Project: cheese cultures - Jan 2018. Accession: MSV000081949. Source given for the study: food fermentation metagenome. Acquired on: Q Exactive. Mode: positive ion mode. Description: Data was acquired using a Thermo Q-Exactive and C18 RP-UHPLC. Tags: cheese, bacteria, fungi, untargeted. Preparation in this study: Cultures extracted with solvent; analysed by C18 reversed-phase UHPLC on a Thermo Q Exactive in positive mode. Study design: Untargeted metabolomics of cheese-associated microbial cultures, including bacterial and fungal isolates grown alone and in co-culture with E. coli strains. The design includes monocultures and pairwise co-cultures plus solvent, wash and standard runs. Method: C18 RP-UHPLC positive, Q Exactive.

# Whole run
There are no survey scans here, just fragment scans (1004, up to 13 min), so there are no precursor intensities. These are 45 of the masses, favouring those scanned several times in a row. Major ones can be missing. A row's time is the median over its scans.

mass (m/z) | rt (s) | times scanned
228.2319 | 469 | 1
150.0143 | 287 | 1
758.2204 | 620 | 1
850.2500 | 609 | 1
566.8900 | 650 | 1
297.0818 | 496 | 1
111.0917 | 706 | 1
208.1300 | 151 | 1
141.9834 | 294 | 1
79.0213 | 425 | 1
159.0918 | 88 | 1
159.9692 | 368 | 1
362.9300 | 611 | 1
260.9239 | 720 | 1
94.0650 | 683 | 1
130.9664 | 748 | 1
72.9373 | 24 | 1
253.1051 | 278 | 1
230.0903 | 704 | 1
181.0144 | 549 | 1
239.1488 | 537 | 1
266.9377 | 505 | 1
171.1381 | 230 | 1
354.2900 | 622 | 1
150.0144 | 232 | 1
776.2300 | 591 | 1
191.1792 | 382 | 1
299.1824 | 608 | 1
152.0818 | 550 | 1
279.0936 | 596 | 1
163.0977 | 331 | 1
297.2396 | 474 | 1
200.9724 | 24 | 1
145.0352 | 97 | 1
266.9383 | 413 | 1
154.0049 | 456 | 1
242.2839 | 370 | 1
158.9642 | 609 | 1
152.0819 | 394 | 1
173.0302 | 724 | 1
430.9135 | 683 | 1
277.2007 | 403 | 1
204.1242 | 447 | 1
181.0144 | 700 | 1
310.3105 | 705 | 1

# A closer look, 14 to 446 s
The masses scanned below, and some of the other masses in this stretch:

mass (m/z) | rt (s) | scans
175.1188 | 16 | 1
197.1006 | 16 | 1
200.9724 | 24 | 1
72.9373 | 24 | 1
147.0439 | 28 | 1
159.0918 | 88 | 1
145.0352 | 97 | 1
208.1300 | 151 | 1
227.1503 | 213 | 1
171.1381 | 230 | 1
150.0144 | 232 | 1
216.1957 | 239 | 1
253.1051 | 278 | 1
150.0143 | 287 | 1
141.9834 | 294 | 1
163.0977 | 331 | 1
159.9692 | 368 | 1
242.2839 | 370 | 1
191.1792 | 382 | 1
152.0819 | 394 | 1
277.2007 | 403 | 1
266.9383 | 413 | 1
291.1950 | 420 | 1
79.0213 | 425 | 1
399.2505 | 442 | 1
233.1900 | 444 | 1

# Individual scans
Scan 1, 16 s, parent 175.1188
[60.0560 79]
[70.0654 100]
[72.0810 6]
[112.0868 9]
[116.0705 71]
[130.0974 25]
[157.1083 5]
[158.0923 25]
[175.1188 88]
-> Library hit: Arginine; C6H14N4O2; [M+H]+; N=C(N)NCCCC(N)C(=O)O. (Carboxylic acids and derivatives).
Annotated peaks:
- 70.0654 = C4H8N+
- 72.0810 = C4H10N+
- 112.0868 = C5H10N3+ (CH5NO2 lost)
- 116.0705 = C5H10NO2+ (piece *CCCC(N)C(=O)O)
- 130.0974 = C5H12N3O+ (CH3NO lost)
- 157.1083 = C6H13N4O+ (H2O lost)
- 158.0923 = C6H12N3O2+ (NH3 lost)
- 175.1188 = precursor

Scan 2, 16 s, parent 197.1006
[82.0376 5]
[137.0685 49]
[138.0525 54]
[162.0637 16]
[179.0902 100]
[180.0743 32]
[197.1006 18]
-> Appears at about the same time as scan 1, and the two masses fit one molecule, C6H14N4O2, as [M+H]+ there and [M+Na]+ here. Putatively Arginine (C6H14N4O2, [M+Na]+): N=C(N)NCCCC(N)C(=O)O. Belongs to Organic acids and derivatives > Carboxylic acids and derivatives.
Annotated peaks:
- 137.0685 = C5H10N2NaO+ (CH4N2O lost)
- 138.0525 = C5H9NNaO2+ (CH5N3 lost)
- 179.0902 = C6H12N4NaO+ (H2O lost)
- 180.0743 = C6H11N3NaO2+ (NH3 lost)
- 197.1006 = precursor

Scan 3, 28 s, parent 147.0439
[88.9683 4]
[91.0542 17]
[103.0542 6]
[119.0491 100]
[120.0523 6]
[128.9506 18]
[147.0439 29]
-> Composition C9H7O2+; not identified further.
Annotated peaks:
- 91.0542 = C7H7+ (C2O2 lost)
- 103.0542 = C8H7+ (CO2 lost)
- 119.0491 = C8H7O+ (CO lost)
- 147.0439 = precursor

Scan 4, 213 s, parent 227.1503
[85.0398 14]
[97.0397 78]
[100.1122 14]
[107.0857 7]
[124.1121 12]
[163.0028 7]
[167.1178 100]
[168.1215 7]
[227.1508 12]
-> Likely formula C10H18N4O2 ([M+H]+, ion C10H19N4O2+).
Annotated peaks:
- 85.0398 = C3H5N2O+
- 97.0397 = C4H5N2O+
- 100.1122 = C6H14N+
- 107.0857 = C8H11+
- 124.1121 = C8H14N+
- 167.1178 = C9H15N2O+ (CH4N2O lost)
- 227.1508 = precursor
Candidates for C10H18N4O2 [M+H]+, with the chance of each:
- CCCCCC1NC(=O)NC2NC(=O)NC12 (in silico) (0.16)
- CCCCCC12NC(=O)NC1(C)NC(=O)N2 (0.05)
- none of these (0.79)

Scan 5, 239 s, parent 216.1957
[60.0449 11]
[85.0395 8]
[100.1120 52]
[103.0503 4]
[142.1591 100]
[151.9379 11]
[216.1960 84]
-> Likely formula C12H25NO2 ([M+H]+, ion C12H26NO2+). Likely class: Carboxylic acids and derivatives.
Annotated peaks:
- 60.0449 = C2H6NO+
- 100.1120 = C6H14N+
- 142.1591 = C9H20N+ (C3H6O2 lost)
- 216.1960 = precursor
Candidates for C12H25NO2 [M+H]+, with the chance of each:
- 3-(dibutylamino)-2-methylpropanoic acid, CCCCN(CCCC)CC(C)C(=O)O (0.10)
- none of these (0.90)

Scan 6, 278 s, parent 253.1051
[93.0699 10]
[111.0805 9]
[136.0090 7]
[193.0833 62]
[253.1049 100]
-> Composition C11H18NaO5+; not identified further.
Annotated peaks:
- 93.0699 = C7H9+
- 111.0805 = C7H11O+
- 193.0833 = C9H14NaO3+ (C2H4O2 lost)
- 253.1049 = precursor
Candidates for C11H18O5 [M+Na]+, with the chance of each:
- COC(=O)C1CC(O)C(C)C(OC(C)=O)C1 (0.09)
- 4-Methoxycepharosporolide C, COC1CC(=O)CCC(C)OC(=O)CC1O (0.06)
- (2-acetyl-6-hydroxy-3,5-dimethyloxan-4-yl) acetate, CC(=O)OC1C(C)C(O)OC(C(C)=O)C1C (0.05)
- none of these (0.80)

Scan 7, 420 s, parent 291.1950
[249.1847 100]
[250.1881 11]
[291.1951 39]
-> Composition C18H27O3+; not identified further.
Annotated peaks:
- 249.1847 = C16H25O2+ (C2H2O lost)
- 291.1951 = precursor

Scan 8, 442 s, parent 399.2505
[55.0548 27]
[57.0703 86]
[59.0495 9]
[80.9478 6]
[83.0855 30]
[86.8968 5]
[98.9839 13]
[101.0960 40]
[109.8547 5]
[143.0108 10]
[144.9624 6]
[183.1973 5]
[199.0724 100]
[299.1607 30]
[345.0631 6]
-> Composition C18H40O7P+; not identified further. Likely class: Organic phosphoric acids and derivatives.
Annotated peaks:
- 55.0548 = C4H7+
- 57.0703 = C4H9+
- 59.0495 = C3H7O+
- 83.0855 = C6H11+
- 98.9839 = H4O4P+
- 101.0960 = C6H13O+
- 143.0108 = C2H8O5P+
- 199.0724 = C6H16O5P+
- 299.1607 = C12H28O6P+

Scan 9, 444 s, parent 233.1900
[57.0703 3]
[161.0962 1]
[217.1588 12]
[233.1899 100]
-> Likely formula C16H24O ([M+H]+, ion C16H25O+).
Annotated peaks:
- 57.0703 = C4H9+
- 161.0962 = C11H13O+ (C5H12 lost)
- 217.1588 = C15H21O+ (CH4 lost)
- 233.1899 = precursor
Candidates for C16H24O [M+H]+, with the chance of each:
- 1-(3,5-ditert-butylphenyl)ethanone, CC(=O)c1cc(C(C)(C)C)cc(C(C)(C)C)c1 (0.17)
- 2,6-ditert-butyl-4-ethenylphenol, C=Cc1cc(C(C)(C)C)c(O)c(C(C)(C)C)c1 (0.12)
- none of these (0.71)

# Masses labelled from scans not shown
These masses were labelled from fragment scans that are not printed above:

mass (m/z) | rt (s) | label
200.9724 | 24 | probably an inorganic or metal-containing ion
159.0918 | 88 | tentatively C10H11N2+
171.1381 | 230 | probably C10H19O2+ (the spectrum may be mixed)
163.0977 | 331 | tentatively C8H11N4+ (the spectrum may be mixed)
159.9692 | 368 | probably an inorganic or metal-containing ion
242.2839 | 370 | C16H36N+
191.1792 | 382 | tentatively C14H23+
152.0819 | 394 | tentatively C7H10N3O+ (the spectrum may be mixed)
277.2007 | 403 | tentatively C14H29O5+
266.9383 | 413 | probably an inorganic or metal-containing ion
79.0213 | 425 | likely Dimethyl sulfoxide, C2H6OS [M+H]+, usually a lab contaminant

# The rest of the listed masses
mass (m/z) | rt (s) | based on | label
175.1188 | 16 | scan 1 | putatively Arginine, C6H14N4O2 [M+H]+
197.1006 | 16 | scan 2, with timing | probably [M+Na]+ of the molecule that gives 175.1188 (putatively Arginine)
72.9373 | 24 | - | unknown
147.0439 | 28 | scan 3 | C9H7O2+
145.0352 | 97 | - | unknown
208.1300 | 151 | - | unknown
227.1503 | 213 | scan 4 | probably C10H18N4O2 [M+H]+
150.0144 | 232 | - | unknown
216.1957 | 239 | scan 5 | probably C12H25NO2 [M+H]+
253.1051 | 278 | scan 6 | C11H18NaO5+
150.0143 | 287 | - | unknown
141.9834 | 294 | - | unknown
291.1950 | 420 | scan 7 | C18H27O3+
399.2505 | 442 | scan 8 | C18H40O7P+
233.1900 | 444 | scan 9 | probably C16H24O [M+H]+

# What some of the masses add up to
- At 16 s, 2 masses probably come from one molecule, putatively Arginine (C6H14N4O2): 175.1188 [M+H]+ and 197.1006 [M+Na]+.